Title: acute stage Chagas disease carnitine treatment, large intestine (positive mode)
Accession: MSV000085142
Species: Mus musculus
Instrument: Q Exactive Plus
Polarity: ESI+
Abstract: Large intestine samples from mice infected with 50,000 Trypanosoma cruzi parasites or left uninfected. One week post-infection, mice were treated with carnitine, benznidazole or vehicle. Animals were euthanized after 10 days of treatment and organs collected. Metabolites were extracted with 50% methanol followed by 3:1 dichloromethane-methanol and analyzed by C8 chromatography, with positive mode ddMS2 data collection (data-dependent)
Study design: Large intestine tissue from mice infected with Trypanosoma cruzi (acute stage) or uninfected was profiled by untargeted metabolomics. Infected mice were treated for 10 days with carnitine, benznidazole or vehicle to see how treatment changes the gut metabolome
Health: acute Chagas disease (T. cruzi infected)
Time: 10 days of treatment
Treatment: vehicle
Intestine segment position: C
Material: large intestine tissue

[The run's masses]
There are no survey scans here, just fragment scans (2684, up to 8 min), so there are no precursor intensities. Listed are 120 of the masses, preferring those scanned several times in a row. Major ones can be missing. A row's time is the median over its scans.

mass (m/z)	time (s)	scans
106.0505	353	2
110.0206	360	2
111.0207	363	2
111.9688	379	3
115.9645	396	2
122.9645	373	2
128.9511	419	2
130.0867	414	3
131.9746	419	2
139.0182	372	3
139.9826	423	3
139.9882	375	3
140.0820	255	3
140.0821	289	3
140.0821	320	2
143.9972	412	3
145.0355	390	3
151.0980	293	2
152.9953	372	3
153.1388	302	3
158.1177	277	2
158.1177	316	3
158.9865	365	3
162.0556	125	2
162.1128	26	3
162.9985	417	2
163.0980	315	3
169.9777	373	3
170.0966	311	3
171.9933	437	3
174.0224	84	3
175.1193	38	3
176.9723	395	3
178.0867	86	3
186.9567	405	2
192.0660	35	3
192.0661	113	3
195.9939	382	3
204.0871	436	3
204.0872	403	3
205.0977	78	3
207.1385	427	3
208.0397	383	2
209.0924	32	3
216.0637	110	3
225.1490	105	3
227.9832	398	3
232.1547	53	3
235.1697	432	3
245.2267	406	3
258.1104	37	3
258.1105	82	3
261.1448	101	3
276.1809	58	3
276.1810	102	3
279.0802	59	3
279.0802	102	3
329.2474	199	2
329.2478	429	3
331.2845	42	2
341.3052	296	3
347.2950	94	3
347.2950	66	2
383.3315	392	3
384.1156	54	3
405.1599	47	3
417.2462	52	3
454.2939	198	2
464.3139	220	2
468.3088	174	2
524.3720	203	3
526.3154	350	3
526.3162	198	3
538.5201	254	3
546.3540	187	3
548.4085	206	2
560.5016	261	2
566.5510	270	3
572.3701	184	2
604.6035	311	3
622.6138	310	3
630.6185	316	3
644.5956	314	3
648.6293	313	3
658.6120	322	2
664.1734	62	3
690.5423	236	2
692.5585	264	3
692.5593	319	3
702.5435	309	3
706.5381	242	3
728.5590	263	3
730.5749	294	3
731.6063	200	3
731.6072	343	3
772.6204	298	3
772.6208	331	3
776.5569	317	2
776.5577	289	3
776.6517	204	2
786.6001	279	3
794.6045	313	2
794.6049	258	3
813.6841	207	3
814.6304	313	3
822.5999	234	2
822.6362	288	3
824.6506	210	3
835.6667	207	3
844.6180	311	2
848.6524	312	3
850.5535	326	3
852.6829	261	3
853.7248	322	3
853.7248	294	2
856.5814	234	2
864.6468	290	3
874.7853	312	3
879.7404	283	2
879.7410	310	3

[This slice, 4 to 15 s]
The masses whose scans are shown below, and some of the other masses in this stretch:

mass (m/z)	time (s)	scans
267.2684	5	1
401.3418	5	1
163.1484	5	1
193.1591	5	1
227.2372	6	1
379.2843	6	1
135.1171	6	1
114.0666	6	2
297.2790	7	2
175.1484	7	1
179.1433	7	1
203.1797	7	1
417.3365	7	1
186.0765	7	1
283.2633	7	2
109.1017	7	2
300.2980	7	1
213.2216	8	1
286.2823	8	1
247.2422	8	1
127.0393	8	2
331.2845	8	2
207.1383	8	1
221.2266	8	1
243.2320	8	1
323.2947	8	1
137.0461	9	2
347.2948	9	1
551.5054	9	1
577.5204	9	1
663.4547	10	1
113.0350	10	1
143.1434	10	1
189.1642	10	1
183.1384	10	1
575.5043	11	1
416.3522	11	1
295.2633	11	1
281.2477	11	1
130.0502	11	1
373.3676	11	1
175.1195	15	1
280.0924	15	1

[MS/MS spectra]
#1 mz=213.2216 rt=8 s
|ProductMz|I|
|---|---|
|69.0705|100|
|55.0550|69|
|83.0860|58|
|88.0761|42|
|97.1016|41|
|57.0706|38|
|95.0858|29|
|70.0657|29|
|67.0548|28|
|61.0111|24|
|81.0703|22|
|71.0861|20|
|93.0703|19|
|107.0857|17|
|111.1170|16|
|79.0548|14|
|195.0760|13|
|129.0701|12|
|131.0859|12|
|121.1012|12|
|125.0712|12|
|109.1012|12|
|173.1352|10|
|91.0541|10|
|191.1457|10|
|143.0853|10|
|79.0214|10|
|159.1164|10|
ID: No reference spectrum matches. No confident formula. Small ions: 111.1170 C8H15+, 97.1016 C7H13+, 83.0860 C6H11+, 71.0861 C5H11+, 69.0705 C5H9+, 57.0706 C4H9+, 55.0550 C4H7+.

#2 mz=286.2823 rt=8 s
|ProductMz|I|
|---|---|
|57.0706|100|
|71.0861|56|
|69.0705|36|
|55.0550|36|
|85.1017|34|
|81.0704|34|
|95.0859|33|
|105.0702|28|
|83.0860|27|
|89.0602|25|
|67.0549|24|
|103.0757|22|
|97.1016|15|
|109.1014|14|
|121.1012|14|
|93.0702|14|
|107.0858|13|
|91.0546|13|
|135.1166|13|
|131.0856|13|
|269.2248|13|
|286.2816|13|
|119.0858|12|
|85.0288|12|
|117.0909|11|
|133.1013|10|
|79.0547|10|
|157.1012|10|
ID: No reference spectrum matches. No confident formula. Small ions: 85.1017 C6H13+, 85.0288 C4H5O2+, 83.0860 C6H11+, 81.0704 C6H9+, 79.0547 C6H7+, 71.0861 C5H11+, 69.0705 C5H9+, 67.0549 C5H7+, 57.0706 C4H9+, 55.0550 C4H7+.

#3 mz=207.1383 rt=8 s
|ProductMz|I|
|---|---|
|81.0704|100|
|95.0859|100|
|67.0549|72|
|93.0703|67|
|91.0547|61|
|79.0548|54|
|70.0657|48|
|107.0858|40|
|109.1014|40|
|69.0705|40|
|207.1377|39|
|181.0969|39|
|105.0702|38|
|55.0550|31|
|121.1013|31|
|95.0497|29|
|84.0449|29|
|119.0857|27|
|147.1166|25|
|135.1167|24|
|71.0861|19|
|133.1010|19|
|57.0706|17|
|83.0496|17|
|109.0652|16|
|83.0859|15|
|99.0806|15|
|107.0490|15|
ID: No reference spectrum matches. No confident formula. Precursor loses C2H4O2 to 147.1166. Small ions: 147.1166 C11H15+, 135.1167 C10H15+, 133.1010 C10H13+, 121.1013 C9H13+, 119.0857 C9H11+, 109.1014 C8H13+, 109.0652 C7H9O+, 107.0858 C8H11+, 105.0702 C8H9+, 99.0806 C6H11O+, 95.0859 C7H11+, 95.0497 C6H7O+, 93.0703 C7H9+, 91.0547 C7H7+, 83.0859 C6H11+, 83.0496 C5H7O+, 81.0704 C6H9+, 79.0548 C6H7+, 71.0861 C5H11+, 70.0657 C4H8N+, 69.0705 C5H9+, 67.0549 C5H7+, 57.0706 C4H9+, 55.0550 C4H7+. Commonly read as 91.0547 (benzyl or tropylium), 70.0657 (proline immonium), though other structures fit.

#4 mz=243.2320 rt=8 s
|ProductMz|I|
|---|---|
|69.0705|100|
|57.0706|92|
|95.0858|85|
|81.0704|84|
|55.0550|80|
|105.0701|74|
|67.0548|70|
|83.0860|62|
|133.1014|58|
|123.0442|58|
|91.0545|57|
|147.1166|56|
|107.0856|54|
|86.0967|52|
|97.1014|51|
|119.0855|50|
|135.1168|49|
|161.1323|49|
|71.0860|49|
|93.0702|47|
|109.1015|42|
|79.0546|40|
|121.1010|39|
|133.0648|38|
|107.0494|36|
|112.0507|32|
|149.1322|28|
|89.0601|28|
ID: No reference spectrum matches. No confident formula. Small ions: 97.1014 C7H13+, 89.0601 C4H9O2+, 83.0860 C6H11+, 71.0860 C5H11+, 69.0705 C5H9+, 57.0706 C4H9+, 55.0550 C4H7+. Commonly read as 89.0601 (polyethylene glycol unit), though other structures fit.

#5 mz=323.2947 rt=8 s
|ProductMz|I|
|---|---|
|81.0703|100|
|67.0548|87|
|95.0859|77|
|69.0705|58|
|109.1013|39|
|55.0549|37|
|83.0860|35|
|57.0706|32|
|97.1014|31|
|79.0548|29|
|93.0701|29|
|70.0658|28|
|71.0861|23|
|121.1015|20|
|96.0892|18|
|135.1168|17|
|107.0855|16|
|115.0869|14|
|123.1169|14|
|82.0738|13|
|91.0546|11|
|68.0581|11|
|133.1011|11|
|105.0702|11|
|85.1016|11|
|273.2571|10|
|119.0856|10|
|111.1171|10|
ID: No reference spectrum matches. No confident formula. Small ions: 135.1168 C10H15+, 123.1169 C9H15+, 121.1015 C9H13+, 119.0856 C9H11+, 115.0869 C5H11N2O+, 111.1171 C8H15+, 109.1013 C8H13+, 107.0855 C8H11+, 105.0702 C8H9+, 97.1014 C7H13+, 95.0859 C7H11+, 93.0701 C7H9+, 91.0546 C7H7+, 85.1016 C6H13+, 83.0860 C6H11+, 81.0703 C6H9+, 79.0548 C6H7+, 71.0861 C5H11+, 70.0658 C4H8N+, 69.0705 C5H9+, 67.0548 C5H7+, 57.0706 C4H9+, 55.0549 C4H7+. Commonly read as 70.0658 (proline immonium), though other structures fit.

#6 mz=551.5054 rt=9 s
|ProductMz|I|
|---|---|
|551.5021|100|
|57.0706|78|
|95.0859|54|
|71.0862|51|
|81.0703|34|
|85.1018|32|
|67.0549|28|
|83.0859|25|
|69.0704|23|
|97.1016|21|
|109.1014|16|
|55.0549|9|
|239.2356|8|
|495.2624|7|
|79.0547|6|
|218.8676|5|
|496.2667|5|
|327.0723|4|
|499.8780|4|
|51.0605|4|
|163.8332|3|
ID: Ion formula probably C35H67O4+.
Assigned peaks:
- m/z 551.5021 precursor
- m/z 109.1014 C8H13+
- m/z 97.1016 C7H13+
- m/z 95.0859 C7H11+
- m/z 85.1018 C6H13+
- m/z 83.0859 C6H11+
- m/z 81.0703 C6H9+
- m/z 79.0547 C6H7+
- m/z 71.0862 C5H11+
- m/z 69.0704 C5H9+
- m/z 67.0549 C5H7+
- m/z 57.0706 C4H9+
- m/z 55.0549 C4H7+

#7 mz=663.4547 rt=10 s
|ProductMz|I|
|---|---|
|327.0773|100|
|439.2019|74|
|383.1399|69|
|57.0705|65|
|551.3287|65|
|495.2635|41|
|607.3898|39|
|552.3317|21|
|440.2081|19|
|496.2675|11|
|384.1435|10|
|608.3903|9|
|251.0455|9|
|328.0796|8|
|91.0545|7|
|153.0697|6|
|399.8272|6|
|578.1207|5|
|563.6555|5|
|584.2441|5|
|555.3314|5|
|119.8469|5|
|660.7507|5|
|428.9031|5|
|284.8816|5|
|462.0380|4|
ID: [M+H]+ of C42H63O4P, probably Tris(2,4-di-tert-butylphenyl)phosphate, CC(C)(C)c1ccc(OP(=O)(Oc2ccc(C(C)(C)C)cc2C(C)(C)C)Oc2ccc(C(C)(C)C)cc2C(C)(C)C)c(C(C)(C)C)c1. A better scan would help confirm this.
Candidates for C42H63O4P [M+H]+, with the chance of each:
- 78% Tris(2,4-di-tert-butylphenyl)phosphate, CC(C)(C)c1ccc(OP(=O)(Oc2ccc(C(C)(C)C)cc2C(C)(C)C)Oc2ccc(C(C)(C)C)cc2C(C)(C)C)c(C(C)(C)C)c1
- 22% other
Assigned peaks:
- m/z 607.3898 C38H56O4P+ (loss of C4H8)
- m/z 551.3287 C34H48O4P+
- m/z 383.1399 C22H24O4P+
- m/z 327.0773 C18H16O4P+
- m/z 153.0697 C12H9+
- m/z 91.0545 C7H7+
- m/z 57.0705 C4H9+

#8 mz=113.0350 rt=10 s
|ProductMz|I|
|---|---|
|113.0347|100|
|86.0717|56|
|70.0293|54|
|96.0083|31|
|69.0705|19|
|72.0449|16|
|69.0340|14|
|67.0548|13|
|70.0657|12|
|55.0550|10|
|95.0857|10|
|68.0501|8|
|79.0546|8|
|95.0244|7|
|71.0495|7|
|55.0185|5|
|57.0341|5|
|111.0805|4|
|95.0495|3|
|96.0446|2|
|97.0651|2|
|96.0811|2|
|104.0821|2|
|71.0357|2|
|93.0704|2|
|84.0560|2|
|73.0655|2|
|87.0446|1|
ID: Ion formula C4H5N2O2+; adduct and structure open.

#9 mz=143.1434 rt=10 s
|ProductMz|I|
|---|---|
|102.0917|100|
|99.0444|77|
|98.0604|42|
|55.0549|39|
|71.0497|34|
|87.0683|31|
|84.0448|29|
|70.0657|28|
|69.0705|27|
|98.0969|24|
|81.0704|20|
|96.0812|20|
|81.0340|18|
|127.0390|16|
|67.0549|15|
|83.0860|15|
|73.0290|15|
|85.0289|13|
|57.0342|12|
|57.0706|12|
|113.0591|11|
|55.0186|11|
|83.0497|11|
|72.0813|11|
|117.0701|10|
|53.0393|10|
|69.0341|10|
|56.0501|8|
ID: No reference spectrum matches. No confident formula. Small ions: 98.0969 C6H12N+, 83.0860 C6H11+, 72.0813 C4H10N+, 71.0497 C4H7O+, 70.0657 C4H8N+, 69.0705 C5H9+, 57.0706 C4H9+, 57.0342 C3H5O+, 55.0549 C4H7+. Commonly read as 70.0657 (proline immonium), though other structures fit.

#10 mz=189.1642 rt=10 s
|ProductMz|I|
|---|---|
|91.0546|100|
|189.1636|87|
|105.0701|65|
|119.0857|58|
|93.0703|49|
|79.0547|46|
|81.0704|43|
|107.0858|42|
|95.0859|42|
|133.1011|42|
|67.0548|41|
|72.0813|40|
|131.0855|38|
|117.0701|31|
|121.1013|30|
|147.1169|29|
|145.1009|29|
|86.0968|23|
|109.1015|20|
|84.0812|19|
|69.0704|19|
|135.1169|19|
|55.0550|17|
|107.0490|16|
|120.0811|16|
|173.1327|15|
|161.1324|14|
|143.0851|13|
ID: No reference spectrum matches. No confident formula. Precursor loses C2H4 to 161.1324, C3H6 to 147.1169, C4H8 to 133.1011, C5H8 to 121.1013. Small ions: 173.1327 C13H17+, 161.1324 C12H17+, 147.1169 C11H15+, 145.1009 C11H13+, 135.1169 C10H15+, 133.1011 C10H13+, 131.0855 C10H11+, 121.1013 C9H13+, 119.0857 C9H11+, 117.0701 C9H9+, 109.1015 C8H13+, 107.0858 C8H11+, 105.0701 C8H9+, 95.0859 C7H11+, 93.0703 C7H9+, 91.0546 C7H7+, 81.0704 C6H9+, 79.0547 C6H7+, 69.0704 C5H9+, 67.0548 C5H7+, 55.0550 C4H7+. Commonly read as 91.0546 (benzyl or tropylium), though other structures fit.

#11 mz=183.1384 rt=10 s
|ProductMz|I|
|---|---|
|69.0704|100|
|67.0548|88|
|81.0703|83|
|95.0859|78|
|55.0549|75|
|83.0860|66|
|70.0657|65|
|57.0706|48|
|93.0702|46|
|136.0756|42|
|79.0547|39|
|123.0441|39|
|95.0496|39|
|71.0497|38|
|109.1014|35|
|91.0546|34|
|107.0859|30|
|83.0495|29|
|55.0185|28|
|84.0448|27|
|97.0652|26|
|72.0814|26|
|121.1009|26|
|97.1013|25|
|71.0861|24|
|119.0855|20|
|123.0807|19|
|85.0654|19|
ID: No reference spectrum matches. No confident formula. Small ions: 123.0807 C8H11O+, 121.1009 C9H13+, 109.1014 C8H13+, 107.0859 C8H11+, 97.1013 C7H13+, 97.0652 C6H9O+, 95.0859 C7H11+, 95.0496 C6H7O+, 93.0702 C7H9+, 85.0654 C5H9O+, 83.0860 C6H11+, 83.0495 C5H7O+, 81.0703 C6H9+, 79.0547 C6H7+, 71.0861 C5H11+, 71.0497 C4H7O+, 69.0704 C5H9+, 67.0548 C5H7+, 57.0706 C4H9+, 55.0549 C4H7+, 55.0185 C3H3O+.

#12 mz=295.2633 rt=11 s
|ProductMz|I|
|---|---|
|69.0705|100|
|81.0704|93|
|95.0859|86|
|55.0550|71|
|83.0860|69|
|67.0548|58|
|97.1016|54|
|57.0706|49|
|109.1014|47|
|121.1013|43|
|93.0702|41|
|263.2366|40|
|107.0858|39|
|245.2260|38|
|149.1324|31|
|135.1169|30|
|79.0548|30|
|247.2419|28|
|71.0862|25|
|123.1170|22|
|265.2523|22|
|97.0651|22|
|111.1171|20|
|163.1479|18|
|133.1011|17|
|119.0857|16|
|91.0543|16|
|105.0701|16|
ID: A weak lead: FA 18:1;O methyl ester, C19H36O3, [M+H-H2O]+.
Assigned peaks:
- m/z 265.2523 C18H33O+ (loss of CH2O)
- m/z 263.2366 C18H31O+ (loss of CH4O)
- m/z 247.2419 C18H31+ (loss of CH4O2)
- m/z 245.2260 C18H29+
- m/z 163.1479 C12H19+
- m/z 149.1324 C11H17+
- m/z 135.1169 C10H15+
- m/z 133.1011 C10H13+
- m/z 123.1170 C9H15+
- m/z 121.1013 C9H13+
- m/z 119.0857 C9H11+
- m/z 111.1171 C8H15+
- m/z 109.1014 C8H13+
- m/z 107.0858 C8H11+
- m/z 105.0701 C8H9+
- m/z 97.1016 C7H13+
- m/z 97.0651 C6H9O+
- m/z 95.0859 C7H11+
- m/z 93.0702 C7H9+
- m/z 91.0543 C7H7+
- m/z 83.0860 C6H11+
- m/z 81.0704 C6H9+
- m/z 79.0548 C6H7+
- m/z 71.0862 C5H11+
- m/z 69.0705 C5H9+
- m/z 67.0548 C5H7+
- m/z 57.0706 C4H9+
- m/z 55.0550 C4H7+

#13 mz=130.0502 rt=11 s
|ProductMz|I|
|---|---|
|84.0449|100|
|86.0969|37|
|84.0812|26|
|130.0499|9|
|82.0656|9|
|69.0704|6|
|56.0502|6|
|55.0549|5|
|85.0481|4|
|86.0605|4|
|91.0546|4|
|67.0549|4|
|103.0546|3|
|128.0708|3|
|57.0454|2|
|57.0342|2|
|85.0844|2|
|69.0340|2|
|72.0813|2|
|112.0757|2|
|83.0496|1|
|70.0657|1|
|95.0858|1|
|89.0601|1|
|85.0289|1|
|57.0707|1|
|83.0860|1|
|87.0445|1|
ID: Likely Pyroglutamic acid, O=C1CCC(C(=O)O)N1 or a close isomer (C5H7NO3, [M+H]+).
Candidates for C5H7NO3 [M+H]+, with the chance of each:
- 38% Pyroglutamic acid, O=C1CCC(C(=O)O)N1
- 3% 4-hydroxy-2,3-dihydro-1H-pyrrole-2-carboxylic acid, O=C(O)C1CC(O)=CN1
- 59% other
Assigned peaks:
- m/z 130.0499 precursor
- m/z 84.0449 C4H6NO+ (loss of CH2O2)
- m/z 56.0502 C3H6N+ (loss of C2H2O3)
- m/z 55.0549 C4H7+ (loss of CHNO3)

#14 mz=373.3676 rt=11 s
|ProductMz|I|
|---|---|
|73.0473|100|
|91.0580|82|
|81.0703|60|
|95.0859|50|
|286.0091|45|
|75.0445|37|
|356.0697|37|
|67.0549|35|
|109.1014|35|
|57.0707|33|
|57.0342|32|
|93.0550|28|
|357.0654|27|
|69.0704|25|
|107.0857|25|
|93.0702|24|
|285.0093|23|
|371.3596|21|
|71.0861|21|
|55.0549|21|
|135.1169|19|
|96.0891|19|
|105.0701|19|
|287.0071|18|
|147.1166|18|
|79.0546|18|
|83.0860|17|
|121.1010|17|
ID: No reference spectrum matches. No confident formula. Small ions: 147.1166 C11H15+, 135.1169 C10H15+, 121.1010 C9H13+, 109.1014 C8H13+, 107.0857 C8H11+, 105.0701 C8H9+, 95.0859 C7H11+, 93.0702 C7H9+, 93.0550 C3H9O3+, 83.0860 C6H11+, 81.0703 C6H9+, 79.0546 C6H7+, 75.0445 C3H7O2+, 71.0861 C5H11+, 69.0704 C5H9+, 67.0549 C5H7+, 57.0707 C4H9+, 57.0342 C3H5O+, 55.0549 C4H7+.

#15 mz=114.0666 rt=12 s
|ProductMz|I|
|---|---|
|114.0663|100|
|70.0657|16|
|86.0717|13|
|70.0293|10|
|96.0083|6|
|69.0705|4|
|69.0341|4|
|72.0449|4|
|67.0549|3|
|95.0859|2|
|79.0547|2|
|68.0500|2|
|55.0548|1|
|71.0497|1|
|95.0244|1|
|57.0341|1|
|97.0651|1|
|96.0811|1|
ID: Likely formula C4H7N3O ([M+H]+, ion C4H8N3O+).

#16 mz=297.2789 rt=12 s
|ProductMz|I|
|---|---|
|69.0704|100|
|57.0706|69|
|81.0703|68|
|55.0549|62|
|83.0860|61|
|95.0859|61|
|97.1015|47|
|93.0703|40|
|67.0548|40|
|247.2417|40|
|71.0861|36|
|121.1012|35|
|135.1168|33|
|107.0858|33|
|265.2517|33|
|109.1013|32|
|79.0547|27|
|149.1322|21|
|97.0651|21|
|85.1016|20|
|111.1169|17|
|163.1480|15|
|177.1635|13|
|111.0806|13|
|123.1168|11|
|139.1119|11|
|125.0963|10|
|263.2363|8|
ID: A weak lead: FA 18:1 methyl ester, C19H36O2, [M+H]+.
Assigned peaks:
- m/z 263.2363 C18H31O+
- m/z 247.2417 C18H31+
- m/z 163.1480 C12H19+
- m/z 149.1322 C11H17+
- m/z 139.1119 C9H15O+
- m/z 135.1168 C10H15+
- m/z 125.0963 C8H13O+
- m/z 123.1168 C9H15+
- m/z 121.1012 C9H13+
- m/z 111.1169 C8H15+
- m/z 111.0806 C7H11O+
- m/z 109.1013 C8H13+
- m/z 107.0858 C8H11+
- m/z 97.1015 C7H13+
- m/z 97.0651 C6H9O+
- m/z 95.0859 C7H11+
- m/z 93.0703 C7H9+
- m/z 85.1016 C6H13+
- m/z 83.0860 C6H11+
- m/z 81.0703 C6H9+
- m/z 79.0547 C6H7+
- m/z 71.0861 C5H11+
- m/z 69.0704 C5H9+
- m/z 67.0548 C5H7+
- m/z 57.0706 C4H9+
- m/z 55.0549 C4H7+

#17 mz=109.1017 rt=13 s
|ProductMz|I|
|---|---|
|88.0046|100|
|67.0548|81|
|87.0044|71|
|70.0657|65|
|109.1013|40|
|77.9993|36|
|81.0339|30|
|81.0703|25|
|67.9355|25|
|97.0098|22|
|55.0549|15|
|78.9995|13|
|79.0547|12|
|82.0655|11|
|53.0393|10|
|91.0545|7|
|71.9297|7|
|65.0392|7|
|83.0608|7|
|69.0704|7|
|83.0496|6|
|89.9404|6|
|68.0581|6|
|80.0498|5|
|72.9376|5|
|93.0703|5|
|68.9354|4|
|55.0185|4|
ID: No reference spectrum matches. No confident formula. Precursor loses C2H4 to 81.0703, C3H6 to 67.0548, C4H8 to 53.0393. Small ions: 81.0703 C6H9+, 79.0547 C6H7+, 69.0704 C5H9+, 67.0548 C5H7+, 65.0392 C5H5+, 55.0549 C4H7+, 53.0393 C4H5+.

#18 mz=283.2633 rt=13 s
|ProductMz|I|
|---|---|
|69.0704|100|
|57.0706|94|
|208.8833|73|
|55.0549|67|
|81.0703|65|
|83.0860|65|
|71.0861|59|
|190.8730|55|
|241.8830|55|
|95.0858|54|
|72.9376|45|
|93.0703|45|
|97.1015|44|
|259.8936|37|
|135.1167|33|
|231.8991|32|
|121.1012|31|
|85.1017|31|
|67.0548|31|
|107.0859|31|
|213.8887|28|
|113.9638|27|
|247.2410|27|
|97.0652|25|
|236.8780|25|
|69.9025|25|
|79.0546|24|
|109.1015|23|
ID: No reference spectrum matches. No confident formula. Small ions: 109.1015 C8H13+, 97.1015 C7H13+, 97.0652 C6H9O+, 95.0858 C7H11+, 85.1017 C6H13+, 83.0860 C6H11+, 81.0703 C6H9+, 79.0546 C6H7+, 71.0861 C5H11+, 69.0704 C5H9+, 67.0548 C5H7+, 57.0706 C4H9+, 55.0549 C4H7+.

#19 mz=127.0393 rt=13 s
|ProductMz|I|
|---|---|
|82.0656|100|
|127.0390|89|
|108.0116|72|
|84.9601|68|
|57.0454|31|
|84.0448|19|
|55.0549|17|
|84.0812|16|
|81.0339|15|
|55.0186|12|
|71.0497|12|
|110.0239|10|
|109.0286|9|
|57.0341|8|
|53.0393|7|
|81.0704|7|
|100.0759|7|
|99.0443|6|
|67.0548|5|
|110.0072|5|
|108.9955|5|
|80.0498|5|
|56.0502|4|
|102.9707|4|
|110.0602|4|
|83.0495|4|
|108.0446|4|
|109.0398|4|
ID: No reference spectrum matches. No confident formula. Precursor loses CH2O2 to 81.0339. Small ions: 109.0286 C6H5O2+, 99.0443 C5H7O2+, 81.0339 C5H5O+, 71.0497 C4H7O+, 67.0548 C5H7+, 57.0454 C2H5N2+, 57.0341 C3H5O+, 55.0549 C4H7+, 55.0186 C3H3O+, 53.0393 C4H5+.

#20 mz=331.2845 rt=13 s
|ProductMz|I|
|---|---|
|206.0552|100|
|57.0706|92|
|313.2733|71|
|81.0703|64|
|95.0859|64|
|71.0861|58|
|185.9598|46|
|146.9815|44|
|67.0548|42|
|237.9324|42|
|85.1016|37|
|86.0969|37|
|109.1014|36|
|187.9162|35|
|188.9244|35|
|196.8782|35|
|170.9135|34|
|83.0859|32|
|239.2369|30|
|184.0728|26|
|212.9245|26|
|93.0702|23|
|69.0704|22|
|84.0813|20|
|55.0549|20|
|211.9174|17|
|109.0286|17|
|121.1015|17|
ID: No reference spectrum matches. No confident formula. Precursor loses H2O to 313.2733. Small ions: 121.1015 C9H13+, 109.1014 C8H13+, 109.0286 C6H5O2+, 95.0859 C7H11+, 93.0702 C7H9+, 86.0969 C5H12N+, 85.1016 C6H13+, 84.0813 C5H10N+, 83.0859 C6H11+, 81.0703 C6H9+, 71.0861 C5H11+, 69.0704 C5H9+, 67.0548 C5H7+, 57.0706 C4H9+, 55.0549 C4H7+. Commonly read as 84.0813 (lysine or pipecolate immonium), though other structures fit.

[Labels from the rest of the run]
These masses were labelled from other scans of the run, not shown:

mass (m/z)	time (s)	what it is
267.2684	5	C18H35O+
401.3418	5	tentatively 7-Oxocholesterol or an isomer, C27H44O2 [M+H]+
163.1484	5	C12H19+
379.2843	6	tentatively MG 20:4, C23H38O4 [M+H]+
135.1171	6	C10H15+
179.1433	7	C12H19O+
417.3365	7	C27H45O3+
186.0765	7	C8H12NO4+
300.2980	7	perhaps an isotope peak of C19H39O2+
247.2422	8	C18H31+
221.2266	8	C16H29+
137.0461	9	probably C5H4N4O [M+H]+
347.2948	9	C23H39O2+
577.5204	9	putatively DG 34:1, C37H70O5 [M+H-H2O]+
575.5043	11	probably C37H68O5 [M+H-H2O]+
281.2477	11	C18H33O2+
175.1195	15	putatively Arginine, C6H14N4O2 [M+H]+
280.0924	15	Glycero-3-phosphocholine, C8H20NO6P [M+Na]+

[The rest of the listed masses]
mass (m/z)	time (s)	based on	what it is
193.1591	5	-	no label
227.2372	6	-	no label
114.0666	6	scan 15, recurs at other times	probably C4H7N3O [M+H]+ (perhaps background, or a peak's tail)
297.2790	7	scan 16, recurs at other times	tentatively FA 18:1 methyl ester, C19H36O2 [M+H]+ (perhaps background, or a peak's tail)
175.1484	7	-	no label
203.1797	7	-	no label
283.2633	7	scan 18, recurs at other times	no label (perhaps background, or a peak's tail)
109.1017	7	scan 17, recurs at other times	no label (perhaps background, or a peak's tail)
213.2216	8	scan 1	no label
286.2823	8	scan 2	no label
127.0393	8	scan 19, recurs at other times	no label (perhaps background, or a peak's tail)
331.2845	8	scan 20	no label
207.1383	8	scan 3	no label
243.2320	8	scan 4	no label
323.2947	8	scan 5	no label
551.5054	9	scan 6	tentatively C35H67O4+
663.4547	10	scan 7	likely Tris(2,4-di-tert-butylphenyl)phosphate, C42H63O4P [M+H]+, usually a lab contaminant
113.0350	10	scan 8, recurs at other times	probably C4H5N2O2+ (perhaps background, or a peak's tail)
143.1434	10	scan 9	no label
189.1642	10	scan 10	no label
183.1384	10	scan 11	no label
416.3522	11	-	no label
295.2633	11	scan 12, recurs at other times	tentatively FA 18:1;O methyl ester, C19H36O3 [M+H-H2O]+ (perhaps background, or a peak's tail)
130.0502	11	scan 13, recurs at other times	likely Pyroglutamic acid or an isomer, C5H7NO3 [M+H]+ (perhaps background, or a peak's tail)
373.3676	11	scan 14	no label